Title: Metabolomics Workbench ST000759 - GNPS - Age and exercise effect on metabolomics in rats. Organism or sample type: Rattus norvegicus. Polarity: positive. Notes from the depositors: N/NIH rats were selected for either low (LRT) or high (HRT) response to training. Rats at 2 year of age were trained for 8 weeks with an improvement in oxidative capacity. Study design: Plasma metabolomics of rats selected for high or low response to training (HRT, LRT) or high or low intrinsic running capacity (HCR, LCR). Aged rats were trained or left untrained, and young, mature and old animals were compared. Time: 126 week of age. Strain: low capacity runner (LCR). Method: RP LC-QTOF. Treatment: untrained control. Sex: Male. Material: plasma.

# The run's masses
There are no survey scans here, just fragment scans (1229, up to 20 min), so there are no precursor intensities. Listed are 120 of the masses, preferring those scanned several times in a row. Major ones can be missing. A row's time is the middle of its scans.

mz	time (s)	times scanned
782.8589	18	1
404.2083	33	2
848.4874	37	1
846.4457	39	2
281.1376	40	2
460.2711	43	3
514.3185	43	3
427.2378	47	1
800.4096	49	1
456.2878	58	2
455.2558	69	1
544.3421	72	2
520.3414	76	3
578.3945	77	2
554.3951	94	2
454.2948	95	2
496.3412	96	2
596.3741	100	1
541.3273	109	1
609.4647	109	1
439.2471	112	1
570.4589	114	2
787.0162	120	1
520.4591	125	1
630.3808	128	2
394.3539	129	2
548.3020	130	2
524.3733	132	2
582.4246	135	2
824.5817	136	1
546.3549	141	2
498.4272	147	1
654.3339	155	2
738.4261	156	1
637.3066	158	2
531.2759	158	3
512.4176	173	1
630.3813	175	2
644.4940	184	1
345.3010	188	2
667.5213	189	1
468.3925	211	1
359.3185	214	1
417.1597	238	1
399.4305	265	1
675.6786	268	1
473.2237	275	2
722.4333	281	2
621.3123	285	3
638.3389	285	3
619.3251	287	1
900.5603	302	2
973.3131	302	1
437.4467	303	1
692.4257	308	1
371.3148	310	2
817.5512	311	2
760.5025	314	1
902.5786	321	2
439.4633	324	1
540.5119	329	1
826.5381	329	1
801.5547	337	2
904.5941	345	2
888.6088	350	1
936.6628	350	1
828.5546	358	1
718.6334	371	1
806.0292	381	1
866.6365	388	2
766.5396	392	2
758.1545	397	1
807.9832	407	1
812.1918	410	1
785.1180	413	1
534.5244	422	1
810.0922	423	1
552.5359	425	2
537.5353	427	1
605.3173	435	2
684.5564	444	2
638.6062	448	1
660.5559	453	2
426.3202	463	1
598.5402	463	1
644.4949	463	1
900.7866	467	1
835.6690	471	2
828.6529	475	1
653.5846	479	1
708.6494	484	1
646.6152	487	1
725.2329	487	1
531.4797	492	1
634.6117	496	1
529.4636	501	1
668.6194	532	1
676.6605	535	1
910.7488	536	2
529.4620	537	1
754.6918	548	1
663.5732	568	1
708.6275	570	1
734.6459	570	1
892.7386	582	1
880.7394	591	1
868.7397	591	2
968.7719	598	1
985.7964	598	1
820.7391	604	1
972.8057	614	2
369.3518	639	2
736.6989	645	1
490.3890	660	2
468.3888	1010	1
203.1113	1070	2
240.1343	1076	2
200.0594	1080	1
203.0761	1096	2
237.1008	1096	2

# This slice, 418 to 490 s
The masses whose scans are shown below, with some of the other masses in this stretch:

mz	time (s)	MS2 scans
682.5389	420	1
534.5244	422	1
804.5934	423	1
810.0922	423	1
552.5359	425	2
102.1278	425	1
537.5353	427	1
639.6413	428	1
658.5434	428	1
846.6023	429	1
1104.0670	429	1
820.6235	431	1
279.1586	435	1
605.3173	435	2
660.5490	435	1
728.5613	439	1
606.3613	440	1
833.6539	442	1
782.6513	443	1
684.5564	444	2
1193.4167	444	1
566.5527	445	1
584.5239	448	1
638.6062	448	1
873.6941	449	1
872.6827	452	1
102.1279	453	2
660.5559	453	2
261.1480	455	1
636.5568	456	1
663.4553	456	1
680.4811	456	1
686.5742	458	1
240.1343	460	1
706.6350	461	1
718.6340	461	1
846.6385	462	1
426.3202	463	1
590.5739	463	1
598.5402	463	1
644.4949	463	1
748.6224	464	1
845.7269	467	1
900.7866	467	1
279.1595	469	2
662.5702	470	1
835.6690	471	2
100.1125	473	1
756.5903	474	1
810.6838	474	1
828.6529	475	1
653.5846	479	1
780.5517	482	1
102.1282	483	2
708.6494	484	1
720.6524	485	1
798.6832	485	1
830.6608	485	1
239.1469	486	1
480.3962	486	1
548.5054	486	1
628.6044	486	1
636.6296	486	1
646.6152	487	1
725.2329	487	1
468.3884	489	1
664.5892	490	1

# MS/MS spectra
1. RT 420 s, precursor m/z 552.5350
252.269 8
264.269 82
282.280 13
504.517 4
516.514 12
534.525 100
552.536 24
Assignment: Level 3: Cer 18:1;O2/17:0 | C35H69NO3 | [M+H]+. Double-bond positions are not determined.

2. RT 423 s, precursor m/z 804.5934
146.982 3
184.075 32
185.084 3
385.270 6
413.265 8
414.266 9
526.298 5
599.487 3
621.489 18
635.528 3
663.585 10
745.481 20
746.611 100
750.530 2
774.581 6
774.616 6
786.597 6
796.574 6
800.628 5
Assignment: Tentative composition C47H83NO7P+.

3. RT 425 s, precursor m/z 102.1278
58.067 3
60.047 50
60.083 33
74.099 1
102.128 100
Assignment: Tentative composition C6H16N+.

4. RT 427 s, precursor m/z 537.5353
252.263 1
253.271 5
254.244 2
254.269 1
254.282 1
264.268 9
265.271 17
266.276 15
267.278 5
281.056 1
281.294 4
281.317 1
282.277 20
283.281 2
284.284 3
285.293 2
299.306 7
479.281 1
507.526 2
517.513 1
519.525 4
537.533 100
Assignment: Losses from the precursor: H2O to 519.525. Tentative composition C34H69N2O2+.

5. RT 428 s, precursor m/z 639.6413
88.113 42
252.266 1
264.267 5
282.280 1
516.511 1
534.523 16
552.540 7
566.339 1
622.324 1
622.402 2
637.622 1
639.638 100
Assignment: Low-mass fragments fit 88.113 C5H14N+. Ranked ion formulas (unconfirmed): C40H83N2O3+ 0.46.

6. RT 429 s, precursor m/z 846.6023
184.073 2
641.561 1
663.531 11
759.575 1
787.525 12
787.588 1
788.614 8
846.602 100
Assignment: Tentative composition C47H86NNaO8P+.

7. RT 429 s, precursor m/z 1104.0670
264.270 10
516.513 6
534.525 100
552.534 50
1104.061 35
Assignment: Elutes with scan 1, and together they fit one molecule, C35H69NO3, as [M+H]+ there and [2M+H]+ here. So this ion is probably C70H139N2O6+.

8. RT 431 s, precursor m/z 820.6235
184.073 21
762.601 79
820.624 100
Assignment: Tentative composition C48H87NO7P+. This scan alone may not settle the call.

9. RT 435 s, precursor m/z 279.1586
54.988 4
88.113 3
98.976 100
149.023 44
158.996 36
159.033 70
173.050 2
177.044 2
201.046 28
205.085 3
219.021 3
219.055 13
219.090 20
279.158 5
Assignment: Reads as calcium adduct ion (CaC10H27N2O4+).

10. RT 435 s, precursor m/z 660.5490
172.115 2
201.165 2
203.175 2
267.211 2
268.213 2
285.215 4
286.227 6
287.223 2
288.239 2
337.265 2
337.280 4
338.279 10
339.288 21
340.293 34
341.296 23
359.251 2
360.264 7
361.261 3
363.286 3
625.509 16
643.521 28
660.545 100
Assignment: Losses from the precursor: NH3 to 643.521, H2O + NH3 to 625.509. Tentative composition C41H72NO5+. The selected precursor is its M+2 isotope peak.

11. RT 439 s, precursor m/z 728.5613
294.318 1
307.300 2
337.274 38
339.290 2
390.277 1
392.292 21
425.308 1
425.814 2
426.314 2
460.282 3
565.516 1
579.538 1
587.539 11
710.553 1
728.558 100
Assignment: Losses from the precursor: C2H8NO4P to 587.539. A weak lead: PE O-36:3, C41H78NO7P, [M+H]+.

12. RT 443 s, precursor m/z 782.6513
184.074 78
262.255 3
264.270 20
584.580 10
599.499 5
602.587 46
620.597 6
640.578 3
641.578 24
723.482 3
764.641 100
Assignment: Losses from the precursor: H2O to 764.641, C6H12O6 to 602.587.

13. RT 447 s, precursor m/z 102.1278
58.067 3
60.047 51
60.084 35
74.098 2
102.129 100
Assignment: Tentative composition C6H16N+.

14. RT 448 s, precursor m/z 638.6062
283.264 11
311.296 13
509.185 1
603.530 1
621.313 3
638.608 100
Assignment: Tentative composition C40H80NO4+.

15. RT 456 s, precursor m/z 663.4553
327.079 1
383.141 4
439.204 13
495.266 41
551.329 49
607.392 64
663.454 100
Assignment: C42H63O4P, seen as [M+H]+. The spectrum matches Tris(2,4-di-tert-butylphenyl)phosphate, CC(C)(C)c1ccc(OP(=O)(Oc2ccc(C(C)(C)C)cc2C(C)(C)C)Oc2ccc(C(C)(C)C)cc2C(C)(C)C)c(C(C)(C)C)c1 (MSI level 2). A positional isomer or stereoisomer could give the same spectrum.

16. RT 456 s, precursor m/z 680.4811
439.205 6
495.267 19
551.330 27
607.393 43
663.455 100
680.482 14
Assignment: Comes out with scan 15, and together they fit one molecule, C42H63O4P, as [M+H]+ there and [M+NH4]+ here. Losses from the precursor: NH3 to 663.455. Likely Tris(2,4-di-tert-butylphenyl)phosphate, CC(C)(C)c1ccc(OP(=O)(Oc2ccc(C(C)(C)C)cc2C(C)(C)C)Oc2ccc(C(C)(C)C)cc2C(C)(C)C)c(C(C)(C)C)c1 (C42H63O4P, [M+NH4]+).
Possible structures for C42H63O4P [M+NH4]+ (probability):
- 0.73 Tris(2,4-di-tert-butylphenyl)phosphate, CC(C)(C)c1ccc(OP(=O)(Oc2ccc(C(C)(C)C)cc2C(C)(C)C)Oc2ccc(C(C)(C)C)cc2C(C)(C)C)c(C(C)(C)C)c1
- 0.04 tris(3,5-ditert-butylphenyl) phosphate, CC(C)(C)c1cc(OP(=O)(Oc2cc(C(C)(C)C)cc(C(C)(C)C)c2)Oc2cc(C(C)(C)C)cc(C(C)(C)C)c2)cc(C(C)(C)C)c1
- 0.23 other

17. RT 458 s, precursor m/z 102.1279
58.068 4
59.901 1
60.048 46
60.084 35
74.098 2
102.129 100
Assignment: Tentative composition C6H16N+.

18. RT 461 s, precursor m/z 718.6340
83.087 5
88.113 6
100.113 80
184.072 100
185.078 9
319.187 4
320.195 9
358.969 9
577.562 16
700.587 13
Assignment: Low-mass fragments fit 100.113 C6H14N+, 88.113 C5H14N+.

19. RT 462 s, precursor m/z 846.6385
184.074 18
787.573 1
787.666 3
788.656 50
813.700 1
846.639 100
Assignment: Tentative composition C50H89NO7P+.

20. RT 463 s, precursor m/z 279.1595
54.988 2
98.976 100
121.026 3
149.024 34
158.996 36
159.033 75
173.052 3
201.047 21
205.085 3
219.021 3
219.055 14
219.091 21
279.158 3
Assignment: Reads as calcium adduct ion (CaC10H27N2O4+).

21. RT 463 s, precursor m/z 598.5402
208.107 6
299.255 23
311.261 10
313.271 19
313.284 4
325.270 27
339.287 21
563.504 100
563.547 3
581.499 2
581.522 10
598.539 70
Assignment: Losses from the precursor: H2O + NH3 to 563.504. Likely formula C36H68O5 ([M+NH4]+, ion C36H72NO5+). This scan alone may not settle the call.

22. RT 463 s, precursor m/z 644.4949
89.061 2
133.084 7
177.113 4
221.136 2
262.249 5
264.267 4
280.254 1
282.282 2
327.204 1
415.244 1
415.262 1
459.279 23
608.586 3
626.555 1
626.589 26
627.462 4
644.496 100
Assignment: Tentative composition C32H70NO11+. This spectrum alone may not be enough to confirm it.

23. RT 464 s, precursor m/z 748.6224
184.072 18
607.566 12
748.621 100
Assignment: Likely formula C42H86NO7P ([M+H]+, ion C42H87NO7P+).

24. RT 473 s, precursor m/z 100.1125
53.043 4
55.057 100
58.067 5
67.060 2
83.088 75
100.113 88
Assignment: Composition C6H14N+; not identified further.

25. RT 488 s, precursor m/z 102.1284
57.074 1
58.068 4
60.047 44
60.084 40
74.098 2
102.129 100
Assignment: Tentative composition C6H16N+.

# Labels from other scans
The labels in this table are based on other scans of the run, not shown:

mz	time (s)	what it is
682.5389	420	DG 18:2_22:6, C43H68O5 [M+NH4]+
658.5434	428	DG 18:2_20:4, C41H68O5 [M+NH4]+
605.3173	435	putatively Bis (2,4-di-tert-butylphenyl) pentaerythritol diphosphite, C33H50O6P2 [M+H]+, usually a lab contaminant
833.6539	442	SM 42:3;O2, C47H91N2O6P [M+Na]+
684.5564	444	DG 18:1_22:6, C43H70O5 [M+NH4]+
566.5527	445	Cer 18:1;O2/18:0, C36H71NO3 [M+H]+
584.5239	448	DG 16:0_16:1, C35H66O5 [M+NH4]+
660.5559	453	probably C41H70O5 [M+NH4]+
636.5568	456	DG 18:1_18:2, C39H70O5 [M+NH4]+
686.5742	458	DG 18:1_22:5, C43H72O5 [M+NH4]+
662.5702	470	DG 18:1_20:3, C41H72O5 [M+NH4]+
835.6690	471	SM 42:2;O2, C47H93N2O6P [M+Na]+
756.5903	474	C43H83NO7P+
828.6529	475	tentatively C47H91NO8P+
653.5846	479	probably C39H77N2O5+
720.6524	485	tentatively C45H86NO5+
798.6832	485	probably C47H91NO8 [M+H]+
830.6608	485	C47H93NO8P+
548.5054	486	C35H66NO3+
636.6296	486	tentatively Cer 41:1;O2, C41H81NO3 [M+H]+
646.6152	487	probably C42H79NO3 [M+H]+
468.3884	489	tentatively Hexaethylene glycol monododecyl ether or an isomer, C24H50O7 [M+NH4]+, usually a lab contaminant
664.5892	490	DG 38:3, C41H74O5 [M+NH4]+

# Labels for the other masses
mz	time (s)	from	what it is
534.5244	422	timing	probably [M+H-H2O]+ of the molecule that gives 552.5359 (Cer 18:1;O2/17:0)
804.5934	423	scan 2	tentatively C47H83NO7P+
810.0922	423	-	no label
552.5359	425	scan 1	Cer 18:1;O2/17:0, C35H69NO3 [M+H]+
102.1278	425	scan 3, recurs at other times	tentatively C6H16N+ (perhaps background, or a peak's tail)
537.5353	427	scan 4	tentatively C34H69N2O2+
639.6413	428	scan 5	no label
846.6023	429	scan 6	tentatively C47H86NNaO8P+
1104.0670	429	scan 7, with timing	probably [2M+H]+ of the molecule that gives 552.5359 (Cer 18:1;O2/17:0)
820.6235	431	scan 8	tentatively C48H87NO7P+
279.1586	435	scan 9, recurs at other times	probably a calcium adduct ion (perhaps background, or a peak's tail)
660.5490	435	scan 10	perhaps an isotope peak of C41H72NO5+
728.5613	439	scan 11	tentatively PE O-36:3, C41H78NO7P [M+H]+
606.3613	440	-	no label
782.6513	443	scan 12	no label
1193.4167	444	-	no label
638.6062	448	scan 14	tentatively C40H80NO4+
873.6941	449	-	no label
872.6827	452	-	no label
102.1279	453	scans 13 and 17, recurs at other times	tentatively C6H16N+ (perhaps background, or a peak's tail)
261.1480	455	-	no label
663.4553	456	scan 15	putatively Tris(2,4-di-tert-butylphenyl)phosphate, C42H63O4P [M+H]+, usually a lab contaminant
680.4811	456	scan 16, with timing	probably [M+NH4]+ of the molecule that gives 663.4553 (putatively Tris(2,4-di-tert-butylphenyl)phosphate), usually a lab contaminant
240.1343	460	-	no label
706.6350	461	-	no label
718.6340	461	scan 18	no label
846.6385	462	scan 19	tentatively C50H89NO7P+
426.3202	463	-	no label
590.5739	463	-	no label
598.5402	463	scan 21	probably C36H68O5 [M+NH4]+
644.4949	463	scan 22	tentatively C32H70NO11+
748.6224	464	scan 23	probably C42H86NO7P [M+H]+
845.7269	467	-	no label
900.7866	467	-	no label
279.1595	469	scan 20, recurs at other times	probably a calcium adduct ion (perhaps background, or a peak's tail)
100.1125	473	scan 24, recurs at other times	probably C6H14N+ (perhaps background, or a peak's tail)
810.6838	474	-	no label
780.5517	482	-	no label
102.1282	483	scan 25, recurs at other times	tentatively C6H16N+ (perhaps background, or a peak's tail)
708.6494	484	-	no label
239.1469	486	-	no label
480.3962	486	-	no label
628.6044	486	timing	probably [M+H-H2O]+ of the molecule that gives 646.6152 (C42H79NO3)
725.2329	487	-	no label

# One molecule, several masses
- At 425 s, 3 masses probably come from one molecule, Cer 18:1;O2/17:0 (C35H69NO3): 552.5359 [M+H]+, 534.5244 [M+H-H2O]+ and 1104.0670 [2M+H]+.
- At 456 s, 2 masses probably come from one molecule, putatively Tris(2,4-di-tert-butylphenyl)phosphate (C42H63O4P), usually a lab contaminant: 663.4553 [M+H]+ and 680.4811 [M+NH4]+.
- At 487 s, 2 masses probably come from one molecule, C42H79NO3: 646.6152 [M+H]+ and 628.6044 [M+H-H2O]+.